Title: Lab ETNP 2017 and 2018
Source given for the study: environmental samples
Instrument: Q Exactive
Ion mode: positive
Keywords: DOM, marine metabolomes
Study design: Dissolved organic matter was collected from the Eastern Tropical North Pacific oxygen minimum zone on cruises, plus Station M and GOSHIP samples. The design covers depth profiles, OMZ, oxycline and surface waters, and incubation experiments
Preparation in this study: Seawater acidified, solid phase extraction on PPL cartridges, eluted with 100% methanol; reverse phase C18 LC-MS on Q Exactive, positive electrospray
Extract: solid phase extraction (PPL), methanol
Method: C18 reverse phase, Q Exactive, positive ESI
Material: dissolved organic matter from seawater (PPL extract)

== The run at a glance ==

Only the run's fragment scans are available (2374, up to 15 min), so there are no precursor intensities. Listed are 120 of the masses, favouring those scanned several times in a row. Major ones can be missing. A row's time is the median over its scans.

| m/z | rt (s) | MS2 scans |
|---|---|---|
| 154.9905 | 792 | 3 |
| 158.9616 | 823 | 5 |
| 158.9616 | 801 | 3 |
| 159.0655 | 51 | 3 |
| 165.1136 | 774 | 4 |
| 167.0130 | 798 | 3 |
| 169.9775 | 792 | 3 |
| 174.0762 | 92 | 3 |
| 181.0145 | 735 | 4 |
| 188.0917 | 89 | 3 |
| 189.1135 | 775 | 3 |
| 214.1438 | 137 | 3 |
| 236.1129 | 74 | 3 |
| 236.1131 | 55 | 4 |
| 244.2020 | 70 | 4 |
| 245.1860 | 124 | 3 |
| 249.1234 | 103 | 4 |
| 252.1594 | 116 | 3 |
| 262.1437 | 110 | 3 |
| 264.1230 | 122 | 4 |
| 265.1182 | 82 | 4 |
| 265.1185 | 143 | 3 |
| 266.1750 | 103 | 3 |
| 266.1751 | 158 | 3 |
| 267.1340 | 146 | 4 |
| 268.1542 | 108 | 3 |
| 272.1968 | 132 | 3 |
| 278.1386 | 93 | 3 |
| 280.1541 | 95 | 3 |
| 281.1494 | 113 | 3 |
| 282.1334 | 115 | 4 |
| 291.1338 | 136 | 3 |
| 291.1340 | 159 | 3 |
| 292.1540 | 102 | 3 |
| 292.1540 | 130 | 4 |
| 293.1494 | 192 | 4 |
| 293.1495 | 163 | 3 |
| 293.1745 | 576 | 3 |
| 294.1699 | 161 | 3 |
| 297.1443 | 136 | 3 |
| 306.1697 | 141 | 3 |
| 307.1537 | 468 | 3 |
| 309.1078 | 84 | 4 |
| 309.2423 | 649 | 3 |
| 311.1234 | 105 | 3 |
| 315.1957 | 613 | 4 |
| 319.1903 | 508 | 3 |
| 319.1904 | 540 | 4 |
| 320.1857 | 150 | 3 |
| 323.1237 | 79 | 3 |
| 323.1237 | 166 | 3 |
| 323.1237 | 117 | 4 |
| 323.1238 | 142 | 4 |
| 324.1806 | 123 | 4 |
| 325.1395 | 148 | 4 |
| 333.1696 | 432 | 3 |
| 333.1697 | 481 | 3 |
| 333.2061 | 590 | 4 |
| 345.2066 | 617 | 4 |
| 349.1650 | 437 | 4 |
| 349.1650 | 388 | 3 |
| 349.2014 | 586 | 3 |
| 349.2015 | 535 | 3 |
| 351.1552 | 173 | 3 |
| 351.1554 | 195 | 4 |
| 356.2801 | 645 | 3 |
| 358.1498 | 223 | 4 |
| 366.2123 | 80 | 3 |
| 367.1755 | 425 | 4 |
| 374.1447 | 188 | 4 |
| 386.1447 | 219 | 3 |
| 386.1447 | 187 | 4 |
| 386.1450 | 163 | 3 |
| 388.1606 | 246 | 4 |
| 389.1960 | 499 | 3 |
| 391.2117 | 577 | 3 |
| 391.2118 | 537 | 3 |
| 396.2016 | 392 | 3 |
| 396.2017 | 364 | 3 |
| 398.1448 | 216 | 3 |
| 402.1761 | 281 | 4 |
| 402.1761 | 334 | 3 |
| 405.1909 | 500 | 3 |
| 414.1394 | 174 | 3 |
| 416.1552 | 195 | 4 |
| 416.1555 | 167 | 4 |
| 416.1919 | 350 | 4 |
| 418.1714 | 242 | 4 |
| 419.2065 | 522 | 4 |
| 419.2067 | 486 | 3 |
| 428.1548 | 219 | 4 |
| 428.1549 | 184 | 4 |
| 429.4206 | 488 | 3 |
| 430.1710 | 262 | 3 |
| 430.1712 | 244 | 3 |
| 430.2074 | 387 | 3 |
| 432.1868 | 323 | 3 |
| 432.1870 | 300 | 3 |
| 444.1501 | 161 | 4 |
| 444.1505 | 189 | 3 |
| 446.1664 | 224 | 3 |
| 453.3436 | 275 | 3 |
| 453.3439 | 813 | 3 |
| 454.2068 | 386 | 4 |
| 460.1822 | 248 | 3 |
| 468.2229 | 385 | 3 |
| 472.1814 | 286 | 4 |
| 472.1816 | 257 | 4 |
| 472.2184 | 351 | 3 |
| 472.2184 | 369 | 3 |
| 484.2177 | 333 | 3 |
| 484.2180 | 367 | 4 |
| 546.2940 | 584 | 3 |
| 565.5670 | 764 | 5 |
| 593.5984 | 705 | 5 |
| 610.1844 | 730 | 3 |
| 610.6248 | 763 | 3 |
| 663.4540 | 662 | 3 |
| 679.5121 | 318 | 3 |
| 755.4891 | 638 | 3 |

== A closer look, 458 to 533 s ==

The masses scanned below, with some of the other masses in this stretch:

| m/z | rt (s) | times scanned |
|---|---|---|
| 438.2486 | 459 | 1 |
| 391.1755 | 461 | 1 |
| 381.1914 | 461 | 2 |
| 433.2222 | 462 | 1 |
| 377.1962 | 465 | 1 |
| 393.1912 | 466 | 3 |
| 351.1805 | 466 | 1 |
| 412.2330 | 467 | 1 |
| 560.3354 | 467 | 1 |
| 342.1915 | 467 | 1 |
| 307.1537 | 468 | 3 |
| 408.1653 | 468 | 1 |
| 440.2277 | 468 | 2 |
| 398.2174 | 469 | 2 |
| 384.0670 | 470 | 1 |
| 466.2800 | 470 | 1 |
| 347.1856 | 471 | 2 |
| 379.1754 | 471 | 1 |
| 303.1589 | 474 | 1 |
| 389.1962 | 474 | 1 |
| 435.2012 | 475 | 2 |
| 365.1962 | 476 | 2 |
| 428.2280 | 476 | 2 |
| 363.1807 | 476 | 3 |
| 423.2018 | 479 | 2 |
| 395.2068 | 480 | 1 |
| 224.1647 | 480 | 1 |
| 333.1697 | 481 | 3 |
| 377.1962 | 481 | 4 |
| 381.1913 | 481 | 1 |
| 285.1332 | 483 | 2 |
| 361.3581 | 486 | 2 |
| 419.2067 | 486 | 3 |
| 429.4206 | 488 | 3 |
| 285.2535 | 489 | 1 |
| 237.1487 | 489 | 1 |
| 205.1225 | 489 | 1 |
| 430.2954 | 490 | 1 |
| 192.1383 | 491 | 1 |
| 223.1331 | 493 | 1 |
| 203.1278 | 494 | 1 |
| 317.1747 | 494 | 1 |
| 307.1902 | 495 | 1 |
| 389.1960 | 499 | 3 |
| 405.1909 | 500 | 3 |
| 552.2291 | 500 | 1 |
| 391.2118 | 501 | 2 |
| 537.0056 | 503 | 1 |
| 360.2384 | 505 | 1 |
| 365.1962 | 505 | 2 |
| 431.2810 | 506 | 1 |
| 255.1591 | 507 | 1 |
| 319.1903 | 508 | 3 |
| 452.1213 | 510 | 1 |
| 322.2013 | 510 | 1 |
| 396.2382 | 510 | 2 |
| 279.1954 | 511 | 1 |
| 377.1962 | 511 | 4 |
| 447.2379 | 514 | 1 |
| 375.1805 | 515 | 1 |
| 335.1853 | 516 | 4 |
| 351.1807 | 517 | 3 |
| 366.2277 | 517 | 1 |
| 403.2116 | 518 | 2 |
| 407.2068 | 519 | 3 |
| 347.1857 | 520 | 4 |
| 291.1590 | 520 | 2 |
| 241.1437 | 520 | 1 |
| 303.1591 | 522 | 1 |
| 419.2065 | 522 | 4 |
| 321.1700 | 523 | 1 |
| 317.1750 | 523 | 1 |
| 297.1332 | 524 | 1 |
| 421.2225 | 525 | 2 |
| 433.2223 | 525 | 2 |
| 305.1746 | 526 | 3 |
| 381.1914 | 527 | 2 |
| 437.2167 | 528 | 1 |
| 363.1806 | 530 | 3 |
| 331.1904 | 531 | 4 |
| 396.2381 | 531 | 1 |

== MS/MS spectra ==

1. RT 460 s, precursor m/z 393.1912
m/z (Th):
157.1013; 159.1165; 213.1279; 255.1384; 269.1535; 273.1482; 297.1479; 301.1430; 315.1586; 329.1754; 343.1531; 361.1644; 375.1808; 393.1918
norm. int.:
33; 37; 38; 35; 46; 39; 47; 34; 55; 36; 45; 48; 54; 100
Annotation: The ion is C21H29O7+. Confidence 1.00.
Assigned peaks:
157.1013 C12H13+
159.1165 C12H15+
213.1279 C15H17O+
255.1384 C17H19O2+
269.1535 C18H21O2+
273.1482 C17H21O3+
297.1479 C19H21O3+
301.1430 C18H21O4+
315.1586 C19H23O4+
329.1754 C20H25O4+
343.1531 C20H23O5+
361.1644 C20H25O6+
375.1808 C21H27O6+
393.1918 C21H29O7+ precursor

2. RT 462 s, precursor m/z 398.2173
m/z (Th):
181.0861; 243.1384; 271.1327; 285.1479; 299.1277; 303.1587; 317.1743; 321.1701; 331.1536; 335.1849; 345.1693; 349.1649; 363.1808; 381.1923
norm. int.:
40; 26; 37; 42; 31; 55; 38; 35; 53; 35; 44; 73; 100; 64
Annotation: Ion C20H32NO7+, likely [M+NH4]+ of C20H28O7; structure open. Confidence 0.95.
Assigned peaks:
181.0861 C10H13O3+
271.1327 C17H19O3+
285.1479 C18H21O3+
299.1277 C18H19O4+
303.1587 C18H23O4+
317.1743 C19H25O4+
321.1701 C18H25O5+
331.1536 C19H23O5+
335.1849 C19H27O5+
345.1693 C20H25O5+
349.1649 C19H25O6+
363.1808 C20H27O6+
381.1923 C20H29O7+

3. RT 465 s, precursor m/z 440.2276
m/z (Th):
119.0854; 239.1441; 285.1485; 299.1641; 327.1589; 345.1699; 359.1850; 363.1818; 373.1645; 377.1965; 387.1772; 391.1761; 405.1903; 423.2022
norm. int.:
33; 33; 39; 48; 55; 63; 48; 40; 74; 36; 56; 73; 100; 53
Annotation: Ion C22H34NO8+, likely [M+NH4]+ of C22H30O8; structure open. Confidence 0.95.
Assigned peaks:
119.0854 C9H11+
239.1441 C17H19O+
299.1641 C19H23O3+
327.1589 C20H23O4+
345.1699 C20H25O5+
359.1850 C21H27O5+
363.1818 C20H27O6+
373.1645 C21H25O6+
377.1965 C21H29O6+
391.1761 C21H27O7+
405.1903 C22H29O7+
423.2022 C22H31O8+

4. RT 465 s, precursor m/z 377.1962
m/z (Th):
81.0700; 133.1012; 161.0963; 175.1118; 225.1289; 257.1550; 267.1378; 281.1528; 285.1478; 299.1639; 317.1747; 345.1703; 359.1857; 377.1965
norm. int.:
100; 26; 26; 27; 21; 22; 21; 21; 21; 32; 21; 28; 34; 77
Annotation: The ion is C21H29O6+. Confidence 1.00.
Assigned peaks:
81.0700 C6H9+
133.1012 C10H13+
161.0963 C11H13O+
175.1118 C12H15O+
267.1378 C18H19O2+
281.1528 C19H21O2+
285.1478 C18H21O3+
299.1639 C19H23O3+
317.1747 C19H25O4+
345.1703 C20H25O5+
359.1857 C21H27O5+
377.1965 C21H29O6+ precursor

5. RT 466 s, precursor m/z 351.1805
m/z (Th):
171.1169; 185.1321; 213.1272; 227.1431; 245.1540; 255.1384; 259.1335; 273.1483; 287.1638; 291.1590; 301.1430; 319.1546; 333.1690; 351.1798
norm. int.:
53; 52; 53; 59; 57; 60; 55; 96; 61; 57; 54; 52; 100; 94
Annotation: The ion is C19H27O6+. Confidence 1.00.
Assigned peaks:
171.1169 C13H15+
185.1321 C14H17+
213.1272 C15H17O+
227.1431 C16H19O+
245.1540 C16H21O2+
255.1384 C17H19O2+
259.1335 C16H19O3+
273.1483 C17H21O3+
287.1638 C18H23O3+
291.1590 C17H23O4+
301.1430 C18H21O4+
319.1546 C18H23O5+
333.1690 C19H25O5+
351.1798 C19H27O6+ precursor

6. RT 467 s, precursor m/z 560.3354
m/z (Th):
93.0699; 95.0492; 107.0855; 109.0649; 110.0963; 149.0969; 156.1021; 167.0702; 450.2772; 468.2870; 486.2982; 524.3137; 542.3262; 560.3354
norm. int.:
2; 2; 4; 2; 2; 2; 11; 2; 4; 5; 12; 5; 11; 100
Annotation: Formula only (level 4): C28H50NO8P, [M+H]+.
Assigned peaks:
93.0699 C7H9+
95.0492 C6H7O+
107.0855 C8H11+
109.0649 C7H9O+
110.0963 C7H12N+
149.0969 C10H13O+
156.1021 C8H14NO2+
167.0702 C9H11O3+
450.2772 C25H41NO4P+
468.2870 C25H43NO5P+
486.2982 C25H45NO6P+
524.3137 C28H47NO6P+
542.3262 C28H49NO7P+
560.3354 C28H51NO8P+ precursor

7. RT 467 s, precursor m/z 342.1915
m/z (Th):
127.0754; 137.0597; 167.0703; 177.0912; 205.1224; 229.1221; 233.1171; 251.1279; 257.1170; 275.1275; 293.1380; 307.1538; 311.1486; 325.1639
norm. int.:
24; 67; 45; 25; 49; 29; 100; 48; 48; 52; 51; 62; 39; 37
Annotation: Ion C17H28NO6+, likely [M+NH4]+ of C17H24O6; structure open. Confidence 0.99.
Assigned peaks:
127.0754 C7H11O2+
137.0597 C8H9O2+
167.0703 C9H11O3+
177.0912 C11H13O2+
205.1224 C13H17O2+
229.1221 C15H17O2+
233.1171 C14H17O3+
251.1279 C14H19O4+
257.1170 C16H17O3+
275.1275 C16H19O4+
293.1380 C16H21O5+
307.1538 C17H23O5+
311.1486 C16H23O6+
325.1639 C17H25O6+

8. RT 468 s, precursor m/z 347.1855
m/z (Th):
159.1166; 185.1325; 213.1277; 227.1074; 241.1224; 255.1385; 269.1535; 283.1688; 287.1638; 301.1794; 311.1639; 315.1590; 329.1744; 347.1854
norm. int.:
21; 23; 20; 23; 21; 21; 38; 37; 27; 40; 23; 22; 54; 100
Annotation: The ion is C20H27O5+. Confidence 0.99.
Assigned peaks:
159.1166 C12H15+
185.1325 C14H17+
213.1277 C15H17O+
227.1074 C15H15O2+
241.1224 C16H17O2+
255.1385 C17H19O2+
269.1535 C18H21O2+
283.1688 C19H23O2+
287.1638 C18H23O3+
301.1794 C19H25O3+
311.1639 C20H23O3+
315.1590 C19H23O4+
329.1744 C20H25O4+
347.1854 C20H27O5+ precursor

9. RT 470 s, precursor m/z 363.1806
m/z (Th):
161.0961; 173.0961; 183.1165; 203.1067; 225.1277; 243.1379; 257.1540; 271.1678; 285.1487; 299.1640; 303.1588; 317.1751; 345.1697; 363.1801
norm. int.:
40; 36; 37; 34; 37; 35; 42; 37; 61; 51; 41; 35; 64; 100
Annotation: The ion is C20H27O6+. Confidence 1.00.
Assigned peaks:
161.0961 C11H13O+
173.0961 C12H13O+
183.1165 C14H15+
203.1067 C13H15O2+
225.1277 C16H17O+
243.1379 C16H19O2+
257.1540 C17H21O2+
285.1487 C18H21O3+
299.1640 C19H23O3+
303.1588 C18H23O4+
317.1751 C19H25O4+
345.1697 C20H25O5+
363.1801 C20H27O6+ precursor

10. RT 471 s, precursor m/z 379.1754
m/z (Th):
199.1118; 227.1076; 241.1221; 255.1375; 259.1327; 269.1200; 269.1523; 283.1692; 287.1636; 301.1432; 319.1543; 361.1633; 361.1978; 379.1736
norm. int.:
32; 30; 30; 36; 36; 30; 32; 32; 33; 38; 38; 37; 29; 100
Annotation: The ion is C20H27O7+. Confidence 1.00.
Assigned peaks:
199.1118 C14H15O+
227.1076 C15H15O2+
241.1221 C16H17O2+
255.1375 C17H19O2+
259.1327 C16H19O3+
283.1692 C19H23O2+
287.1636 C18H23O3+
301.1432 C18H21O4+
319.1543 C18H23O5+
361.1633 C20H25O6+
379.1736 C20H27O7+ precursor

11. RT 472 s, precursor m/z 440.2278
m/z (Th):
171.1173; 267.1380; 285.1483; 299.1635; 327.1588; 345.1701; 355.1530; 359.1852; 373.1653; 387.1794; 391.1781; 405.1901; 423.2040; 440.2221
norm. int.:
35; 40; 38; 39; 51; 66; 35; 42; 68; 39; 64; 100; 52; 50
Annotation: Ion C22H34NO8+, likely [M+NH4]+ of C22H30O8; structure open. Confidence 0.95.
Assigned peaks:
171.1173 C13H15+
299.1635 C19H23O3+
327.1588 C20H23O4+
345.1701 C20H25O5+
355.1530 C21H23O5+
359.1852 C21H27O5+
373.1653 C21H25O6+
387.1794 C22H27O6+
405.1901 C22H29O7+

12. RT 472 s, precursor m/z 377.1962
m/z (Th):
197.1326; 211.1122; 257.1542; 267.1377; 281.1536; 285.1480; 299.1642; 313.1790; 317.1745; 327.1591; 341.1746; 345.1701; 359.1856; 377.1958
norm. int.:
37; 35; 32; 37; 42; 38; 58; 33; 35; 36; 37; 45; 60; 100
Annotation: The ion is C21H29O6+. Confidence 1.00. Class: Prenol lipids.
Assigned peaks:
197.1326 C15H17+
211.1122 C15H15O+
257.1542 C17H21O2+
267.1377 C18H19O2+
281.1536 C19H21O2+
285.1480 C18H21O3+
299.1642 C19H23O3+
313.1790 C20H25O3+
317.1745 C19H25O4+
327.1591 C20H23O4+
341.1746 C21H25O4+
345.1701 C20H25O5+
359.1856 C21H27O5+
377.1958 C21H29O6+ precursor

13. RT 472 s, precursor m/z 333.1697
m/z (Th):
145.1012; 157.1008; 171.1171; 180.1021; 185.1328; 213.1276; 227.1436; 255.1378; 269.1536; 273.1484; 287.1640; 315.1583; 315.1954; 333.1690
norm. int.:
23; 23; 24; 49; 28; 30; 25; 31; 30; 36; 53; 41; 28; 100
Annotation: The ion is C19H25O5+. Confidence 1.00.
Assigned peaks:
145.1012 C11H13+
157.1008 C12H13+
171.1171 C13H15+
185.1328 C14H17+
213.1276 C15H17O+
227.1436 C16H19O+
255.1378 C17H19O2+
269.1536 C18H21O2+
273.1484 C17H21O3+
287.1640 C18H23O3+
315.1583 C19H23O4+
333.1690 C19H25O5+ precursor

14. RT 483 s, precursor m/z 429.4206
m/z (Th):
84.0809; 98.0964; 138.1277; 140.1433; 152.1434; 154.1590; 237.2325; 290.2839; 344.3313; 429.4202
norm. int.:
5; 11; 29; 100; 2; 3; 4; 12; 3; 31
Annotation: Ion C29H53N2+, likely [M+H]+ of C29H52N2; structure open. Confidence 0.96.
Assigned peaks:
84.0809 C5H10N+
98.0964 C6H12N+
138.1277 C9H16N+
140.1433 C9H18N+
237.2325 C15H29N2+
290.2839 C20H36N+
429.4202 C29H53N2+ precursor
Structure candidates for C29H52N2 [M+H]+, most likely first:
CC(C)=CCNCCCCN(CC=C(C)C)CC1C(C)=CCC2C(C)(C)CCCC12C: 43%
something else: 57%

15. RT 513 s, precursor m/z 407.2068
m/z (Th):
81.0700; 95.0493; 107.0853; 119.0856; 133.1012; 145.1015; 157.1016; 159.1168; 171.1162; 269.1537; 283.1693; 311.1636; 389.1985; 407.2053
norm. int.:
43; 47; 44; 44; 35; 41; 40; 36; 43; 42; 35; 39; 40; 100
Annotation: Ion C22H31O7+, likely [M+H]+ of C22H30O7; structure open. Confidence 0.83.
Assigned peaks:
81.0700 C6H9+
95.0493 C6H7O+
107.0853 C8H11+
119.0856 C9H11+
133.1012 C10H13+
145.1015 C11H13+
157.1016 C12H13+
159.1168 C12H15+
171.1162 C13H15+
269.1537 C18H21O2+
283.1693 C19H23O2+
311.1636 C20H23O3+
407.2053 C22H31O7+ precursor

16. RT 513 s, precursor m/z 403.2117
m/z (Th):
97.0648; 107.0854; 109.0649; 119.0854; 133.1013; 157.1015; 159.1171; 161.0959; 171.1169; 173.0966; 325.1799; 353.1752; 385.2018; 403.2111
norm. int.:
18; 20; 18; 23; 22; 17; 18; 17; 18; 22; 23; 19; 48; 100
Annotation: The ion is C23H31O6+. Confidence 1.00.
Assigned peaks:
97.0648 C6H9O+
107.0854 C8H11+
109.0649 C7H9O+
119.0854 C9H11+
133.1013 C10H13+
157.1015 C12H13+
159.1171 C12H15+
161.0959 C11H13O+
171.1169 C13H15+
173.0966 C12H13O+
325.1799 C21H25O3+
353.1752 C22H25O4+
385.2018 C23H29O5+
403.2111 C23H31O6+ precursor

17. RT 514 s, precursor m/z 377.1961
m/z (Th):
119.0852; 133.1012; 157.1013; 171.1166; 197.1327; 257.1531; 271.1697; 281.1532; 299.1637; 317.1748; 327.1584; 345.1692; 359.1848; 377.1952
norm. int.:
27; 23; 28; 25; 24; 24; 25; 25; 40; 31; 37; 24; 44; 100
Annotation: Ion C21H29O6+, likely [M+H]+ of C21H28O6; structure open. Confidence 0.86. Class: Prenol lipids.
Assigned peaks:
119.0852 C9H11+
133.1012 C10H13+
157.1013 C12H13+
171.1166 C13H15+
197.1327 C15H17+
257.1531 C17H21O2+
271.1697 C18H23O2+
281.1532 C19H21O2+
299.1637 C19H23O3+
317.1748 C19H25O4+
327.1584 C20H23O4+
345.1692 C20H25O5+
359.1848 C21H27O5+
377.1952 C21H29O6+ precursor

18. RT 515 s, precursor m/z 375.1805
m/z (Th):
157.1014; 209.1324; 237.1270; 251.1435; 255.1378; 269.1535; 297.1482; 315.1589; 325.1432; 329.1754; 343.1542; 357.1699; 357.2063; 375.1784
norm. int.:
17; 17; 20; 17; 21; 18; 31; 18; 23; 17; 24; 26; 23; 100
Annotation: The ion is C21H27O6+. Confidence 0.99.
Assigned peaks:
157.1014 C12H13+
209.1324 C16H17+
237.1270 C17H17O+
251.1435 C18H19O+
255.1378 C17H19O2+
269.1535 C18H21O2+
297.1482 C19H21O3+
315.1589 C19H23O4+
325.1432 C20H21O4+
329.1754 C20H25O4+
343.1542 C20H23O5+
357.1699 C21H25O5+
375.1784 C21H27O6+ precursor

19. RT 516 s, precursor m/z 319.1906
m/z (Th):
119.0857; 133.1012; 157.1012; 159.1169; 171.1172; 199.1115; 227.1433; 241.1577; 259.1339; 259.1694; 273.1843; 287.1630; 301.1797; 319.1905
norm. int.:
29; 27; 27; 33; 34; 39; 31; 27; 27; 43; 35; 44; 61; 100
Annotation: The ion is C19H27O4+. Confidence 1.00.
Assigned peaks:
119.0857 C9H11+
133.1012 C10H13+
157.1012 C12H13+
159.1169 C12H15+
171.1172 C13H15+
199.1115 C14H15O+
227.1433 C16H19O+
259.1339 C16H19O3+
259.1694 C17H23O2+
273.1843 C18H25O2+
287.1630 C18H23O3+
301.1797 C19H25O3+
319.1905 C19H27O4+ precursor

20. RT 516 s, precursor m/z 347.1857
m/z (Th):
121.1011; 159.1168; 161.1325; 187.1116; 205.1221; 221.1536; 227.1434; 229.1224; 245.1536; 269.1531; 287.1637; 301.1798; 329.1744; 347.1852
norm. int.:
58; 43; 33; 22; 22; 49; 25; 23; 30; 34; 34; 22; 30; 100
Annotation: The ion is C20H27O5+. Confidence 1.00.
Assigned peaks:
121.1011 C9H13+
159.1168 C12H15+
161.1325 C12H17+
187.1116 C13H15O+
205.1221 C13H17O2+
221.1536 C14H21O2+
227.1434 C16H19O+
229.1224 C15H17O2+
245.1536 C16H21O2+
269.1531 C18H21O2+
287.1637 C18H23O3+
301.1798 C19H25O3+
329.1744 C20H25O4+
347.1852 C20H27O5+ precursor

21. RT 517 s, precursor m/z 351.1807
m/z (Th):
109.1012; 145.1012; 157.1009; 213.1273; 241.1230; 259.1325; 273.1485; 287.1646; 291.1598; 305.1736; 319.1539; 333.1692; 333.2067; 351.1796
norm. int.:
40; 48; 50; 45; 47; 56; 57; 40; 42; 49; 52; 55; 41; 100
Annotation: Ion C19H27O6+, likely [M+H]+ of C19H26O6; structure open. Confidence 0.87.
Assigned peaks:
109.1012 C8H13+
145.1012 C11H13+
157.1009 C12H13+
213.1273 C15H17O+
241.1230 C16H17O2+
259.1325 C16H19O3+
273.1485 C17H21O3+
287.1646 C18H23O3+
291.1598 C17H23O4+
305.1736 C18H25O4+
319.1539 C18H23O5+
333.1692 C19H25O5+
351.1796 C19H27O6+ precursor

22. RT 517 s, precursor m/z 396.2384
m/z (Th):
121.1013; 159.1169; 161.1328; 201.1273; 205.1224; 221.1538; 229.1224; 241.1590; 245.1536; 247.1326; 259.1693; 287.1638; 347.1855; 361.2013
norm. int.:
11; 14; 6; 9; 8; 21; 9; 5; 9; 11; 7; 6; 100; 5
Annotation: Ion C21H34NO6+, likely [M+NH4]+ of C21H30O6; structure open. Confidence 0.99.
Assigned peaks:
121.1013 C9H13+
159.1169 C12H15+
161.1328 C12H17+
201.1273 C14H17O+
205.1224 C13H17O2+
221.1538 C14H21O2+
245.1536 C16H21O2+
247.1326 C15H19O3+
259.1693 C17H23O2+
287.1638 C18H23O3+
347.1855 C20H27O5+
361.2013 C21H29O5+

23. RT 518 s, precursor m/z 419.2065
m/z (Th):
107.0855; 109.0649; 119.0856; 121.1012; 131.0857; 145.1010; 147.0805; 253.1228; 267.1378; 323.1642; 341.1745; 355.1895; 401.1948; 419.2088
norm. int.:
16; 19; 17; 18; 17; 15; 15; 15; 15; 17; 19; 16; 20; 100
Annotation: The ion is C23H31O7+. Confidence 0.99.
Assigned peaks:
107.0855 C8H11+
109.0649 C7H9O+
119.0856 C9H11+
121.1012 C9H13+
131.0857 C10H11+
145.1010 C11H13+
147.0805 C10H11O+
253.1228 C17H17O2+
267.1378 C18H19O2+
323.1642 C21H23O3+
341.1745 C21H25O4+
355.1895 C22H27O4+
401.1948 C23H29O6+
419.2088 C23H31O7+ precursor

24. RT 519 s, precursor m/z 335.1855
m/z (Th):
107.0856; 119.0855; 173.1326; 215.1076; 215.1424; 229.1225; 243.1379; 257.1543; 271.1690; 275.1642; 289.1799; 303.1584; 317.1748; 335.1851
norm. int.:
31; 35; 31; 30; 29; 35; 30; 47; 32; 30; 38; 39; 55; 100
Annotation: The ion is C19H27O5+. Confidence 1.00.
Assigned peaks:
107.0856 C8H11+
119.0855 C9H11+
173.1326 C13H17+
215.1076 C14H15O2+
215.1424 C15H19O+
229.1225 C15H17O2+
243.1379 C16H19O2+
257.1543 C17H21O2+
271.1690 C18H23O2+
275.1642 C17H23O3+
289.1799 C18H25O3+
303.1584 C18H23O4+
317.1748 C19H25O4+
335.1851 C19H27O5+ precursor

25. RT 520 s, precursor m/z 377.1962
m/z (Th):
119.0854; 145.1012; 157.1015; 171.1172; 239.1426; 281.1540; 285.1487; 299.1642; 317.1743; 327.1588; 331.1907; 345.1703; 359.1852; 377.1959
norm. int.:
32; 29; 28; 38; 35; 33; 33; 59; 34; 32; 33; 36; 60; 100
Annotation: The ion is C21H29O6+. Confidence 1.00.
Assigned peaks:
119.0854 C9H11+
145.1012 C11H13+
157.1015 C12H13+
171.1172 C13H15+
239.1426 C17H19O+
281.1540 C19H21O2+
285.1487 C18H21O3+
299.1642 C19H23O3+
317.1743 C19H25O4+
327.1588 C20H23O4+
331.1907 C20H27O4+
345.1703 C20H25O5+
359.1852 C21H27O5+
377.1959 C21H29O6+ precursor

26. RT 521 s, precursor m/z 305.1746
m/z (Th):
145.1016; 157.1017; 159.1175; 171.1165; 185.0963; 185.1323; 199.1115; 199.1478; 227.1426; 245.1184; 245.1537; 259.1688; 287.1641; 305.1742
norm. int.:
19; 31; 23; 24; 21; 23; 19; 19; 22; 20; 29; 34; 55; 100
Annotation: The ion is C18H25O4+. Confidence 1.00.
Assigned peaks:
145.1016 C11H13+
157.1017 C12H13+
159.1175 C12H15+
171.1165 C13H15+
185.0963 C13H13O+
185.1323 C14H17+
199.1115 C14H15O+
199.1478 C15H19+
227.1426 C16H19O+
245.1184 C15H17O3+
245.1537 C16H21O2+
259.1688 C17H23O2+
287.1641 C18H23O3+
305.1742 C18H25O4+ precursor

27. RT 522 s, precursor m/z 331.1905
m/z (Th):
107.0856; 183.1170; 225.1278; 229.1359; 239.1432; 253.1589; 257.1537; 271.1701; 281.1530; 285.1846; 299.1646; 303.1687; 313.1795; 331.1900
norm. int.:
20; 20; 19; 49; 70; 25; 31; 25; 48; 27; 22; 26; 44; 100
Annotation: The ion is C20H27O4+. Confidence 1.00.
Assigned peaks:
107.0856 C8H11+
183.1170 C14H15+
225.1278 C16H17O+
239.1432 C17H19O+
253.1589 C18H21O+
257.1537 C17H21O2+
271.1701 C18H23O2+
281.1530 C19H21O2+
285.1846 C19H25O2+
299.1646 C19H23O3+
313.1795 C20H25O3+
331.1900 C20H27O4+ precursor

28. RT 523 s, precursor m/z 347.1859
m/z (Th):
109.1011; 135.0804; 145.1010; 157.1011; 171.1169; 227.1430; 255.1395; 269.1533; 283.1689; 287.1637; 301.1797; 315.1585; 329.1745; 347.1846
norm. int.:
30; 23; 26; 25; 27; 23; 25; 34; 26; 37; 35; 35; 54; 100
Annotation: The ion is C20H27O5+. Confidence 1.00.
Assigned peaks:
109.1011 C8H13+
135.0804 C9H11O+
145.1010 C11H13+
157.1011 C12H13+
171.1169 C13H15+
227.1430 C16H19O+
269.1533 C18H21O2+
283.1689 C19H23O2+
287.1637 C18H23O3+
301.1797 C19H25O3+
315.1585 C19H23O4+
329.1745 C20H25O4+
347.1846 C20H27O5+ precursor

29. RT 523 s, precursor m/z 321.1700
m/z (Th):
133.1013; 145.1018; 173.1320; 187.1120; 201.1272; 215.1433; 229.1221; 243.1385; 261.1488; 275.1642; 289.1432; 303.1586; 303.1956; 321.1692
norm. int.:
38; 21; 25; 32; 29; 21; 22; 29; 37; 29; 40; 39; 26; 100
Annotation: Ion C18H25O5+, likely [M+H]+ of C18H24O5; structure open. Confidence 0.86.
Assigned peaks:
133.1013 C10H13+
145.1018 C11H13+
173.1320 C13H17+
187.1120 C13H15O+
201.1272 C14H17O+
215.1433 C15H19O+
229.1221 C15H17O2+
243.1385 C16H19O2+
261.1488 C16H21O3+
275.1642 C17H23O3+
289.1432 C17H21O4+
303.1586 C18H23O4+
321.1692 C18H25O5+ precursor

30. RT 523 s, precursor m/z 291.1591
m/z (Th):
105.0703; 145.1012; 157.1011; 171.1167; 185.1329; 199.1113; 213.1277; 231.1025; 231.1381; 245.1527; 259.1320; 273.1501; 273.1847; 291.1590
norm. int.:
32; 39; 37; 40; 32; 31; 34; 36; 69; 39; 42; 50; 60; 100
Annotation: The ion is C17H23O4+. Confidence 1.00.
Assigned peaks:
105.0703 C8H9+
145.1012 C11H13+
157.1011 C12H13+
171.1167 C13H15+
185.1329 C14H17+
199.1113 C14H15O+
213.1277 C15H17O+
231.1025 C14H15O3+
231.1381 C15H19O2+
245.1527 C16H21O2+
259.1320 C16H19O3+
291.1590 C17H23O4+ precursor

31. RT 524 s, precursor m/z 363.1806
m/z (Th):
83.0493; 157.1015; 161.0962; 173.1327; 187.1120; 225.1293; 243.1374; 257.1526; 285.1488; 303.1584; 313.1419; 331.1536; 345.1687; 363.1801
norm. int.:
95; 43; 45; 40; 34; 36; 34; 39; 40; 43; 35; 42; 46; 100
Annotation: Ion C20H27O6+, likely [M+H]+ of C20H26O6; structure open. Confidence 0.71.
Assigned peaks:
83.0493 C5H7O+
157.1015 C12H13+
161.0962 C11H13O+
173.1327 C13H17+
187.1120 C13H15O+
243.1374 C16H19O2+
257.1526 C17H21O2+
285.1488 C18H21O3+
303.1584 C18H23O4+
331.1536 C19H23O5+
345.1687 C20H25O5+
363.1801 C20H27O6+ precursor

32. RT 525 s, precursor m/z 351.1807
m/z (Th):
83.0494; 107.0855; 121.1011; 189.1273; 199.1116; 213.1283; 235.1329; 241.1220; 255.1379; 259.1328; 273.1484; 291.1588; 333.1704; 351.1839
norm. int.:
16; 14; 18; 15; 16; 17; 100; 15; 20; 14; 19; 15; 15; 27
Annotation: Ion C19H27O6+, likely [M+H]+ of C19H26O6; structure open. Confidence 0.84.
Assigned peaks:
83.0494 C5H7O+
107.0855 C8H11+
121.1011 C9H13+
189.1273 C13H17O+
199.1116 C14H15O+
213.1283 C15H17O+
235.1329 C14H19O3+
241.1220 C16H17O2+
255.1379 C17H19O2+
259.1328 C16H19O3+
273.1484 C17H21O3+
291.1588 C17H23O4+
333.1704 C19H25O5+
351.1839 C19H27O6+ precursor

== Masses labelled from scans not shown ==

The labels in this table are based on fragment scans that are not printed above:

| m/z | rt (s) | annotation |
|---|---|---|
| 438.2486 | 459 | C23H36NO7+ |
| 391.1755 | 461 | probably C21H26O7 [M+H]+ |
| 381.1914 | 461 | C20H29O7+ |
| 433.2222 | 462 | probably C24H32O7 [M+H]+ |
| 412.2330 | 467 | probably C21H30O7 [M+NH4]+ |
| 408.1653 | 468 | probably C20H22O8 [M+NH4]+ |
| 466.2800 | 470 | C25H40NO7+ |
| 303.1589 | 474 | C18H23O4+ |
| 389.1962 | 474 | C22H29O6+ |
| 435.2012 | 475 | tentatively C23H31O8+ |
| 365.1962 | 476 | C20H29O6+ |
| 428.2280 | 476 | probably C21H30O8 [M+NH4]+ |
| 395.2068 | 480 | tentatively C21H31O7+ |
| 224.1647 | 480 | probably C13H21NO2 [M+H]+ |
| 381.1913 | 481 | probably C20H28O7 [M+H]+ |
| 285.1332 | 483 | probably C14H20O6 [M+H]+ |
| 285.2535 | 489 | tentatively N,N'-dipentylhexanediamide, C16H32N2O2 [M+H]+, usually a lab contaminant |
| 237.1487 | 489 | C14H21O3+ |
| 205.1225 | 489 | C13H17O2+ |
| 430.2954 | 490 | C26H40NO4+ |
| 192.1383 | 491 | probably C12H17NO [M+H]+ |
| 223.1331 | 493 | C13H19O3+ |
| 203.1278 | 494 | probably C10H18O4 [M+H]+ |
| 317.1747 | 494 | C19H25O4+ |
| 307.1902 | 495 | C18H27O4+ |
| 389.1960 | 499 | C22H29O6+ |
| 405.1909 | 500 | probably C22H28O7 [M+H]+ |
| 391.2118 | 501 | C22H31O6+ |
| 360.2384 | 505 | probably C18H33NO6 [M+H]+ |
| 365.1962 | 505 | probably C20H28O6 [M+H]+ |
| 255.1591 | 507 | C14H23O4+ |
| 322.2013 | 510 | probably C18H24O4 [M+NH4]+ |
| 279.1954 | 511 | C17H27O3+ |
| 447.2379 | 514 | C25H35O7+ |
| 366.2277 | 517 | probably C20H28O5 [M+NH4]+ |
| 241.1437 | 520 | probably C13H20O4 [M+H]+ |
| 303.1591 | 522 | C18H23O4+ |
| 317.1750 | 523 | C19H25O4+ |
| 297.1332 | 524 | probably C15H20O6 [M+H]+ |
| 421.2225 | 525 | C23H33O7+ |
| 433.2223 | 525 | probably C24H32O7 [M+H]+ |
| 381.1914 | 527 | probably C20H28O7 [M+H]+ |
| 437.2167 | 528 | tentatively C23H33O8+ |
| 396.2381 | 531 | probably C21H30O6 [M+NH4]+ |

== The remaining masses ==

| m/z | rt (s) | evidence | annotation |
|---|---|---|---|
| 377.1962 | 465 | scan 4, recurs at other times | C21H29O6+ (perhaps background, or a peak's tail) |
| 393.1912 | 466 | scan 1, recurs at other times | C21H29O7+ (perhaps background, or a peak's tail) |
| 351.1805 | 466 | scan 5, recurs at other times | C19H27O6+ (perhaps background, or a peak's tail) |
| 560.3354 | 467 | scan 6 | probably C28H50NO8P [M+H]+ |
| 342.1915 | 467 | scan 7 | probably C17H24O6 [M+NH4]+ |
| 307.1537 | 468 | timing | probably [M+H-H2O]+ of the molecule that gives 342.1915 (C17H24O6) |
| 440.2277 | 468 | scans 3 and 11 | probably C22H30O8 [M+NH4]+ |
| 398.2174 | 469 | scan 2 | probably C20H28O7 [M+NH4]+ |
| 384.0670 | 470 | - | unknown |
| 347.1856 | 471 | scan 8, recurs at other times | C20H27O5+ (perhaps background, or a peak's tail) |
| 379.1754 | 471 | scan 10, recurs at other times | C20H27O7+ (perhaps background, or a peak's tail) |
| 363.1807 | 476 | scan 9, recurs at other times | C20H27O6+ (perhaps background, or a peak's tail) |
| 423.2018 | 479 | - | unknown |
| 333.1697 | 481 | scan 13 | C19H25O5+ |
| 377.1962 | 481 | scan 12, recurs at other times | C21H29O6+ (perhaps background, or a peak's tail) |
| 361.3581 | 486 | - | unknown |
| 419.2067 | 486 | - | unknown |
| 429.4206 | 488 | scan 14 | probably C29H52N2 [M+H]+ |
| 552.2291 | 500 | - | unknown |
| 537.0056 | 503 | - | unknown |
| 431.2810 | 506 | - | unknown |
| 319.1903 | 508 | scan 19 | C19H27O4+ |
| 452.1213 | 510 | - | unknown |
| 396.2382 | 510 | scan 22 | probably C21H30O6 [M+NH4]+ |
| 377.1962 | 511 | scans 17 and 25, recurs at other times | probably C21H28O6 [M+H]+ (perhaps background, or a peak's tail) |
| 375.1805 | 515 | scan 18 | C21H27O6+ |
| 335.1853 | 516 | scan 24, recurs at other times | C19H27O5+ (perhaps background, or a peak's tail) |
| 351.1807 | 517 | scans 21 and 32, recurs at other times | probably C19H26O6 [M+H]+ (perhaps background, or a peak's tail) |
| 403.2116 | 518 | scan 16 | C23H31O6+ |
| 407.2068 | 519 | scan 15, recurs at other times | probably C22H30O7 [M+H]+ (perhaps background, or a peak's tail) |
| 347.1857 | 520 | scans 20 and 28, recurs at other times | C20H27O5+ (perhaps background, or a peak's tail) |
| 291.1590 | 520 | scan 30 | C17H23O4+ |
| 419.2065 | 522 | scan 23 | C23H31O7+ |
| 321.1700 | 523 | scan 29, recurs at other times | probably C18H24O5 [M+H]+ (perhaps background, or a peak's tail) |
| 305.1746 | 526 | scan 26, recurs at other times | C18H25O4+ (perhaps background, or a peak's tail) |
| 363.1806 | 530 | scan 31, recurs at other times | probably C20H26O6 [M+H]+ (perhaps background, or a peak's tail) |
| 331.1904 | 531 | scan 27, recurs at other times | C20H27O4+ (perhaps background, or a peak's tail) |

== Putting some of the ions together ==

- At 467 s, 2 masses probably come from one molecule, C17H24O6: 342.1915 [M+NH4]+ and 307.1537 [M+H-H2O]+.